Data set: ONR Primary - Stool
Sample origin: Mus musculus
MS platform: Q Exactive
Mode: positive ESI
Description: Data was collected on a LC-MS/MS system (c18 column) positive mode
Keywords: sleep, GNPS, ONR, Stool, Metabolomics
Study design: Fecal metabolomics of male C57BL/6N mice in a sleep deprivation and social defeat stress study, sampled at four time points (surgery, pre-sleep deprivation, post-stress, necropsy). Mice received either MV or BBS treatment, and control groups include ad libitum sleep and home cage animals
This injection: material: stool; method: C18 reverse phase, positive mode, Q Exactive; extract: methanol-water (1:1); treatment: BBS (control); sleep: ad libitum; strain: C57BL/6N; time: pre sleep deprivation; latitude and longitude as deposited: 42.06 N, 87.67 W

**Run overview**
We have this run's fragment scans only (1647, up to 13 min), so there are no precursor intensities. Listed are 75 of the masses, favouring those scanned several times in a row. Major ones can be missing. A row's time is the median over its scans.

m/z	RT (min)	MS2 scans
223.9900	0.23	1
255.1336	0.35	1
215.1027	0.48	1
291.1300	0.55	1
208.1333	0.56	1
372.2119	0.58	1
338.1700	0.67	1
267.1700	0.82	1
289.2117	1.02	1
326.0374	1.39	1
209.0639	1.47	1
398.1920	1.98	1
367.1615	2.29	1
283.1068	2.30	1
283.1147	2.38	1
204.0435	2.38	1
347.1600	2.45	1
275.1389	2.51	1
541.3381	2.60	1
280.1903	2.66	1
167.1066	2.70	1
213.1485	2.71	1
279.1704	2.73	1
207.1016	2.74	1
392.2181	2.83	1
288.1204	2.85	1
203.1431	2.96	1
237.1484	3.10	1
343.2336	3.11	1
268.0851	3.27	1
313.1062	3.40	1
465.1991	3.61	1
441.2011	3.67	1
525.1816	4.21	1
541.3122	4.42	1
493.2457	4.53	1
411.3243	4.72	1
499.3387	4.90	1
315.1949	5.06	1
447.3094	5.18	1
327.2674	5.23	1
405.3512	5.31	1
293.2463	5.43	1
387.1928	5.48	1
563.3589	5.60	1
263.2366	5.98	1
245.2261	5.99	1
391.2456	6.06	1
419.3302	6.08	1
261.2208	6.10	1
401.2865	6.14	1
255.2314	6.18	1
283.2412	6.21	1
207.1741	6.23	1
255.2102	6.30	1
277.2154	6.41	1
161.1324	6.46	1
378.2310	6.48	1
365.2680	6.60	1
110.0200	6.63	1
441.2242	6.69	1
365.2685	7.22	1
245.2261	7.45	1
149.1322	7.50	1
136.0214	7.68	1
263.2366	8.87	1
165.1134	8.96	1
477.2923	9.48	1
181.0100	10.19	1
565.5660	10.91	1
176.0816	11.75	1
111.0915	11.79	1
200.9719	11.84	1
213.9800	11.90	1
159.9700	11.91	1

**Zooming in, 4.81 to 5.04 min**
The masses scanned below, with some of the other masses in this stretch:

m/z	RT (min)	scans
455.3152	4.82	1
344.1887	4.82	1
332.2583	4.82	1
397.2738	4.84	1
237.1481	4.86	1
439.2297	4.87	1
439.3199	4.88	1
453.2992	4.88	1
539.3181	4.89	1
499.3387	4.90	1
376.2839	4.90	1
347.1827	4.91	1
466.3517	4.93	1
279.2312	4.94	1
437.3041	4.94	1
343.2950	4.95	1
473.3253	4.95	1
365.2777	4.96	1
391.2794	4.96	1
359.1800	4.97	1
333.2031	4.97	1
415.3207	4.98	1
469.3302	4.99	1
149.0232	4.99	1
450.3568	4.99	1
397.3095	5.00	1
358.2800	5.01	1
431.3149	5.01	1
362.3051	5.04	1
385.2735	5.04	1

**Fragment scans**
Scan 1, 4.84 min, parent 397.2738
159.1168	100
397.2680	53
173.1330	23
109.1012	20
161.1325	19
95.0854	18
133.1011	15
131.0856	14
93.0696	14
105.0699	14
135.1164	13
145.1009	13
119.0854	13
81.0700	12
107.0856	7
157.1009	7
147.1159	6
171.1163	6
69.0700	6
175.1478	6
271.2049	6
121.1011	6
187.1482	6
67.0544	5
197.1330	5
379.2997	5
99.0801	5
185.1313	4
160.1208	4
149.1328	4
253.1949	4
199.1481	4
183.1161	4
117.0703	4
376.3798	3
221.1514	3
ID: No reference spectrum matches. Tentative formulas, best first: C26H37O3+, score 0.89. Assuming C26H37O3+: assigned ions: 271.2049 C19H27O+, 197.1330 C15H17+, 187.1482 C14H19+, 175.1478 C13H19+, 173.1330 C13H17+, 171.1163 C13H15+, 161.1325 C12H17+, 159.1168 C12H15+, 157.1009 C12H13+, 147.1159 C11H15+, 145.1009 C11H13+, 135.1164 C10H15+, 133.1011 C10H13+, 131.0856 C10H11+, 121.1011 C9H13+, 119.0854 C9H11+, 109.1012 C8H13+, 107.0856 C8H11+, 105.0699 C8H9+, 99.0801 C6H11O+, 95.0854 C7H11+, 93.0696 C7H9+, 81.0700 C6H9+, 69.0700 C5H9+, 67.0544 C5H7+.

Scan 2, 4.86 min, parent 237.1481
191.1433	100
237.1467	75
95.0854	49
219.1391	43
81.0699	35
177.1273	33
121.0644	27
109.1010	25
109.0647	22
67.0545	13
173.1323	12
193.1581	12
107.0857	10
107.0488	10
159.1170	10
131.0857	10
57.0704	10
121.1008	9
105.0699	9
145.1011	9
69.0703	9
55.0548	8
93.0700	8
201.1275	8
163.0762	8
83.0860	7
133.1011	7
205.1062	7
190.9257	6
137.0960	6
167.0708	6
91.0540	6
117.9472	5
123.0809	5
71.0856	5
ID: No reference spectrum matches. No confident formula. Mass differences fit CO2 to 193.1581, CH2O2 to 191.1433, C2H4O2 to 177.1273, CH2O2 + H2O to 173.1323. By mass alone: 173.1323 C13H17+, 167.0708 C9H11O3+, 159.1170 C12H15+, 145.1011 C11H13+, 137.0960 C9H13O+, 133.1011 C10H13+, 131.0857 C10H11+, 123.0809 C8H11O+, 121.1008 C9H13+, 109.1010 C8H13+, 109.0647 C7H9O+, 107.0857 C8H11+, 105.0699 C8H9+, 95.0854 C7H11+, 93.0700 C7H9+, 91.0540 C7H7+, 83.0860 C6H11+, 81.0699 C6H9+, 71.0856 C5H11+, 69.0703 C5H9+, 67.0545 C5H7+, 57.0704 C4H9+, 55.0548 C4H7+.

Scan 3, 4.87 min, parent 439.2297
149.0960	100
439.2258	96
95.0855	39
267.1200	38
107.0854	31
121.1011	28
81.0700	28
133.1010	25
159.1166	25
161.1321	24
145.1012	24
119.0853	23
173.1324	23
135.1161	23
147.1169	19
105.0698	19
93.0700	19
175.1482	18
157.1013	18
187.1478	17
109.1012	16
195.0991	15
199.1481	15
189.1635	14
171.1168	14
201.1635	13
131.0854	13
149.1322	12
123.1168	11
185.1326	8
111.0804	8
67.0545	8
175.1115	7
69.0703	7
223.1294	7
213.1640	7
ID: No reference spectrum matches. Tentative formulas, best first: C27H35O3S+, score 0.23; C21H36NaO8+, score 0.10. By mass alone: 173.1324 C13H17+, 171.1168 C13H15+, 161.1321 C12H17+, 159.1166 C12H15+, 157.1013 C12H13+, 149.1322 C11H17+, 149.0960 C10H13O+, 147.1169 C11H15+, 145.1012 C11H13+, 135.1161 C10H15+, 133.1010 C10H13+, 131.0854 C10H11+, 123.1168 C9H15+, 121.1011 C9H13+, 119.0853 C9H11+, 111.0804 C7H11O+, 109.1012 C8H13+, 107.0854 C8H11+, 105.0698 C8H9+, 95.0855 C7H11+, 93.0700 C7H9+, 81.0700 C6H9+, 69.0703 C5H9+, 67.0545 C5H7+.

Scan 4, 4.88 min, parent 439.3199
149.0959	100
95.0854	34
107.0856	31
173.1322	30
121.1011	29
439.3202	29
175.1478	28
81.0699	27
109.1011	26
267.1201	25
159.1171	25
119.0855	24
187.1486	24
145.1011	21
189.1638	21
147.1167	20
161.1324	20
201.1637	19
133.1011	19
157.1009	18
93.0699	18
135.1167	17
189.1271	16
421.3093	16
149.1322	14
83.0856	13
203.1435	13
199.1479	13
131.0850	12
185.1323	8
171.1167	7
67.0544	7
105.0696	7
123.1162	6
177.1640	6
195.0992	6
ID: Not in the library, but it fragments like a known compound (CC1(C(=O)O)CCC2(C)CCC3(C)C(=C2C1)CC(=O)C1C2(C)CCC(=O)C(C)(C)C2CCC13C) offset by -30.0106 = -CH2O. 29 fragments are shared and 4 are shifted. That gives C29H42O3 ([M+H]+). The formula is firmer than the structure.
Annotated peaks:
  67.0544 C5H7+
  81.0699 C6H9+
  93.0699 C7H9+
  95.0854 C7H11+
  105.0696 C8H9+
  107.0856 C8H11+
  109.1011 C8H13+
  119.0855 C9H11+
  121.1011 C9H13+
  123.1162 C9H15+
  131.0850 C10H11+
  133.1011 C10H13+
  135.1167 C10H15+
  145.1011 C11H13+
  147.1167 C11H15+
  149.0959 C10H13O+
  149.1322 C11H17+
  157.1009 C12H13+
  159.1171 C12H15+
  161.1324 C12H17+
  171.1167 C13H15+
  173.1322 C13H17+
  175.1478 C13H19+
  177.1640 C13H21+
  185.1323 C14H17+
  187.1486 C14H19+
  189.1638 C14H21+
  199.1479 C15H19+
  421.3093 C29H41O2+ (H2O lost)
  439.3202 C29H43O3+ (precursor)

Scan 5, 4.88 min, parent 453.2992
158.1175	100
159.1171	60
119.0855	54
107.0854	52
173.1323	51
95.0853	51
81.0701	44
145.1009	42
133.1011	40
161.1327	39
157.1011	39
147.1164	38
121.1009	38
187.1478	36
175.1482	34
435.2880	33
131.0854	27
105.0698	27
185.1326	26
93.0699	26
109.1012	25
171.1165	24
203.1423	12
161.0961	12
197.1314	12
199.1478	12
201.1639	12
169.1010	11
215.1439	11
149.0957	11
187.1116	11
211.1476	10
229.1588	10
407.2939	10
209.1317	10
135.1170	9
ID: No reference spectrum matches. No confident formula. Mass differences fit H2O to 435.2880. By mass alone: 173.1323 C13H17+, 171.1165 C13H15+, 169.1010 C13H13+, 161.1327 C12H17+, 159.1171 C12H15+, 158.1175 C8H16NO2+, 157.1011 C12H13+, 147.1164 C11H15+, 145.1009 C11H13+, 135.1170 C10H15+, 133.1011 C10H13+, 131.0854 C10H11+, 121.1009 C9H13+, 119.0855 C9H11+, 109.1012 C8H13+, 107.0854 C8H11+, 105.0698 C8H9+, 95.0853 C7H11+, 93.0699 C7H9+, 81.0701 C6H9+.

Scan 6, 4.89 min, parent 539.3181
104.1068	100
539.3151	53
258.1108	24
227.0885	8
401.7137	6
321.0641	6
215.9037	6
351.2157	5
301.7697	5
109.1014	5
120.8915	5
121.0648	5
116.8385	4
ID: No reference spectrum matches. No confident formula. By mass alone: 109.1014 C8H13+, 104.1068 C5H14NO+.

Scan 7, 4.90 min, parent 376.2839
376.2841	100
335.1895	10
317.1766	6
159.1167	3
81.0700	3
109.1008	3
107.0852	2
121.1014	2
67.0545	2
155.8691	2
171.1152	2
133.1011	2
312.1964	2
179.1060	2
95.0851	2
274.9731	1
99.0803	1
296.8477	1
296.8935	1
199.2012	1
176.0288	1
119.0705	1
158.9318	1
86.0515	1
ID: Best ion formula, uncertain: C23H38NO3+.

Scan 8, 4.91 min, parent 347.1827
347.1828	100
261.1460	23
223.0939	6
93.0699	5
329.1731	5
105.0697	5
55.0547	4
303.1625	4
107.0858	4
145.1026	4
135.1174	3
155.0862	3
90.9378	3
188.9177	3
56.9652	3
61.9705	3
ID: Best ion formula, uncertain: C18H28NaO5+. Confidence 0.74.
Annotated peaks:
  55.0547 C4H7+
  93.0699 C7H9+
  105.0697 C8H9+
  107.0858 C8H11+
  135.1174 C10H15+
  155.0862 C12H11+
  223.0939 C10H16NaO4+
  261.1460 C14H22NaO3+ (C4H6O2 lost)
  329.1731 C18H26NaO4+ (H2O lost)
  347.1828 C18H28NaO5+ (precursor)

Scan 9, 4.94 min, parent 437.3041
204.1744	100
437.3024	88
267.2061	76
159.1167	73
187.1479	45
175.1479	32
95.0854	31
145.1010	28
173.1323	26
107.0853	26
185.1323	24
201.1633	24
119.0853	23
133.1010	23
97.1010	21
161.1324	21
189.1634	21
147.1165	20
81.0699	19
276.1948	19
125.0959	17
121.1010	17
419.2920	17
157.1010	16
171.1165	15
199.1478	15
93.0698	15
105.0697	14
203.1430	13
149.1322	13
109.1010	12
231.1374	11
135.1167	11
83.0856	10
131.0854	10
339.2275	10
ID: Best ion formula, uncertain: C29H41O3+. This ion alone may not settle the call. Confidence 0.87.
Annotated peaks:
  81.0699 C6H9+
  83.0856 C6H11+
  93.0698 C7H9+
  95.0854 C7H11+
  97.1010 C7H13+
  105.0697 C8H9+
  107.0853 C8H11+
  109.1010 C8H13+
  119.0853 C9H11+
  121.1010 C9H13+
  125.0959 C8H13O+
  131.0854 C10H11+
  133.1010 C10H13+
  135.1167 C10H15+
  145.1010 C11H13+
  147.1165 C11H15+
  149.1322 C11H17+
  157.1010 C12H13+
  159.1167 C12H15+
  161.1324 C12H17+
  171.1165 C13H15+
  173.1323 C13H17+
  175.1479 C13H19+
  185.1323 C14H17+
  187.1479 C14H19+
  189.1634 C14H21+
  199.1478 C15H19+
  201.1633 C15H21+
  203.1430 C14H19O+
  231.1374 C15H19O2+
  419.2920 C29H39O2+ (H2O lost)
  437.3024 C29H41O3+ (precursor)

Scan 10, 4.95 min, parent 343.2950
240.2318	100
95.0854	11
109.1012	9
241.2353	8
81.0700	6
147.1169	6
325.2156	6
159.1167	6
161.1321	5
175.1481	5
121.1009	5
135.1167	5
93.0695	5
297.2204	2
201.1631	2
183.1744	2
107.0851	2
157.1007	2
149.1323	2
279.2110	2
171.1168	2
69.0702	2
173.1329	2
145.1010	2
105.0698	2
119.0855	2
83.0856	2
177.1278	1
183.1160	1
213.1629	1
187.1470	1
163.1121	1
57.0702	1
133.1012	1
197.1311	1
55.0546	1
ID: Ion formula C19H39N2O3+; adduct and structure open. A better scan would help confirm this. Confidence 0.95.
Annotated peaks:
  81.0700 C6H9+
  93.0695 C7H9+
  95.0854 C7H11+
  109.1012 C8H13+
  121.1009 C9H13+
  135.1167 C10H15+
  147.1169 C11H15+
  159.1167 C12H15+
  161.1321 C12H17+
  175.1481 C13H19+
  240.2318 C15H30NO+

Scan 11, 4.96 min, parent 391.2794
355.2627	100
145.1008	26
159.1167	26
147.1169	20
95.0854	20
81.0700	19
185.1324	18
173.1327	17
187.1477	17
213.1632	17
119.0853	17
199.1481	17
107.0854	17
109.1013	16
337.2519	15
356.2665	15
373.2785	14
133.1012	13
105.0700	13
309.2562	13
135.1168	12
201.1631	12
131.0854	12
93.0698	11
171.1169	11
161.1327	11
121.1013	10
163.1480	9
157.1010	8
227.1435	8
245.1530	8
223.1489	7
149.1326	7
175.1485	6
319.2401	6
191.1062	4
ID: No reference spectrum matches. No confident formula. By mass alone: 173.1327 C13H17+, 171.1169 C13H15+, 163.1480 C12H19+, 161.1327 C12H17+, 159.1167 C12H15+, 157.1010 C12H13+, 149.1326 C11H17+, 147.1169 C11H15+, 145.1008 C11H13+, 135.1168 C10H15+, 133.1012 C10H13+, 131.0854 C10H11+, 121.1013 C9H13+, 119.0853 C9H11+, 109.1013 C8H13+, 107.0854 C8H11+, 105.0700 C8H9+, 95.0854 C7H11+, 93.0698 C7H9+, 81.0700 C6H9+.

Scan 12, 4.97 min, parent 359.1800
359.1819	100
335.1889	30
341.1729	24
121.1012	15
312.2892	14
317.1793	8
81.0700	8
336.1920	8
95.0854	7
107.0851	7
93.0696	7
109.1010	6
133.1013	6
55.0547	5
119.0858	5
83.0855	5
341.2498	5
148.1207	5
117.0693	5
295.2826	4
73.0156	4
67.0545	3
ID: Likely formula C19H28O5 ([M+Na]+, ion C19H28NaO5+). Confidence 0.85.
Annotated peaks:
  55.0547 C4H7+
  67.0545 C5H7+
  81.0700 C6H9+
  83.0855 C6H11+
  93.0696 C7H9+
  95.0854 C7H11+
  107.0851 C8H11+
  109.1010 C8H13+
  117.0693 C9H9+
  119.0858 C9H11+
  121.1012 C9H13+
  133.1013 C10H13+
  341.1729 C19H26NaO4+ (H2O lost)
  359.1819 C19H28NaO5+ (precursor)

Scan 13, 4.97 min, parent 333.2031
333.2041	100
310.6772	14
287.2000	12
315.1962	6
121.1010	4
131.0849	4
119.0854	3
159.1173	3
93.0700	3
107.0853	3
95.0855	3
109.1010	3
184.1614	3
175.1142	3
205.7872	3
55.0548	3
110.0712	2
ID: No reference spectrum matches. No confident formula. By mass alone: 131.0849 C10H11+, 121.1010 C9H13+, 119.0854 C9H11+, 110.0712 C5H8N3+, 109.1010 C8H13+, 107.0853 C8H11+, 95.0855 C7H11+, 93.0700 C7H9+, 55.0548 C4H7+.

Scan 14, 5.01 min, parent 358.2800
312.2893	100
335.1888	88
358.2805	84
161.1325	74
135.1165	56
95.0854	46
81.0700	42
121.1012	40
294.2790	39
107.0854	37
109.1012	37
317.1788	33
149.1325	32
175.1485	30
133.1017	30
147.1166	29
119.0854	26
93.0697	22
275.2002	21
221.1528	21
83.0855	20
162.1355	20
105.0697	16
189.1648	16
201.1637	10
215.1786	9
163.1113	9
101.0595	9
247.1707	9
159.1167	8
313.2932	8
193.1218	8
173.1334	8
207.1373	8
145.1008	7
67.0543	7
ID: Ion formula C24H37O2+; adduct and structure open. What was isolated is the M+1 isotope of that ion. Confidence 0.92.

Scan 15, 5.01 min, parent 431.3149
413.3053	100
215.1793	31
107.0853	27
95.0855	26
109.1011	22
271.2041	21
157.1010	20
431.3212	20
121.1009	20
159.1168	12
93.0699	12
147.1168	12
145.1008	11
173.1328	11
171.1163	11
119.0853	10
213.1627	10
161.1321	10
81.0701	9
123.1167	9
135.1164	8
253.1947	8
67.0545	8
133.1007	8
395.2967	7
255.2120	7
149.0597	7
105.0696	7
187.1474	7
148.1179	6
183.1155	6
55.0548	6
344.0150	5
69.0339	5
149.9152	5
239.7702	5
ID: [M+H-2H2O]+ of C27H46O6; probably CC(CCCC(CO)C(=O)O)C1CCC2C3C(O)CC4CC(O)CCC4(C)C3CC(O)C12C or a near isomer. Confidence 0.86.
Annotated peaks:
  55.0548 C4H7+
  67.0545 C5H7+
  69.0339 C4H5O+
  81.0701 C6H9+
  93.0699 C7H9+
  95.0855 C7H11+
  105.0696 C8H9+
  107.0853 C8H11+
  109.1011 C8H13+
  119.0853 C9H11+
  121.1009 C9H13+
  123.1167 C9H15+
  133.1007 C10H13+
  135.1164 C10H15+
  145.1008 C11H13+
  147.1168 C11H15+
  149.0597 C9H9O2+
  157.1010 C12H13+
  159.1168 C12H15+
  161.1321 C12H17+
  171.1163 C13H15+
  173.1328 C13H17+
  187.1474 C14H19+
  213.1627 C16H21+
  215.1793 C16H23+
  253.1947 C19H25+
  271.2041 C19H27O+
  413.3053 C27H41O3+ (H2O lost)
Structure candidates for C27H46O6 [M+H-2H2O]+, most likely first:
  CC(CCCC(CO)C(=O)O)C1CCC2C3C(O)CC4CC(O)CCC4(C)C3CC(O)C12C: 0.31
  CC(CCC(O)C(C)C(=O)O)C1CCC2C3C(O)CC4CC(O)CCC4(C)C3CC(O)C12C: 0.07
  CC(CC(O)CC(C)C1CCC2C3C(O)CC4CC(O)CCC4(C)C3CC(O)C12C)C(=O)O: 0.04
  not listed: 0.58

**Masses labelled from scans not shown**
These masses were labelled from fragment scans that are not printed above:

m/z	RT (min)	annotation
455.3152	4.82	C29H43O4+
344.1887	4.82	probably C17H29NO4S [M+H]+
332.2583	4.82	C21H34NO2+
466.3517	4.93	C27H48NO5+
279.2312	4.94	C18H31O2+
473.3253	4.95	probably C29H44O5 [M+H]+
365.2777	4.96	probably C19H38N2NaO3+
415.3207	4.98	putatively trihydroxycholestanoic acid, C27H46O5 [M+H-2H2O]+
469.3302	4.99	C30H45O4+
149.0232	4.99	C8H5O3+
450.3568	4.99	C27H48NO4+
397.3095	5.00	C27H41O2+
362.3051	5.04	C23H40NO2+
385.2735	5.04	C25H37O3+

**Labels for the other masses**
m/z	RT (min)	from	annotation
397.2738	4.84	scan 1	unknown
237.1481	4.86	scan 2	unknown
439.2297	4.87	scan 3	unknown
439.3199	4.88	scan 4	probably C29H42O3 [M+H]+
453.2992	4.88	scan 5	unknown
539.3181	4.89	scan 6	unknown
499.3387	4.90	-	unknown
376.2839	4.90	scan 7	tentatively C23H38NO3+
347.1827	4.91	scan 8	tentatively C18H28NaO5+
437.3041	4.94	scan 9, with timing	probably [M+H-2H2O]+ of the molecule that gives 473.3253 (C29H44O5)
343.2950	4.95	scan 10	probably C19H39N2O3+
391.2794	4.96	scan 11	unknown
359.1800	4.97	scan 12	probably C19H28O5 [M+Na]+
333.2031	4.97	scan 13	unknown
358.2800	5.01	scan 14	perhaps an isotope peak of C24H37O2+
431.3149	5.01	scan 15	likely CC(CCCC(CO)C(=O)O)C1CCC2C3C(O)CC4CC(O)CCC4(C)C3CC(O)C12C or an isomer, C27H46O6 [M+H-2H2O]+

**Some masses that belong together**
- At 4.95 min, 2 masses probably come from one molecule, C29H44O5: 473.3253 [M+H]+ and 437.3041 [M+H-2H2O]+.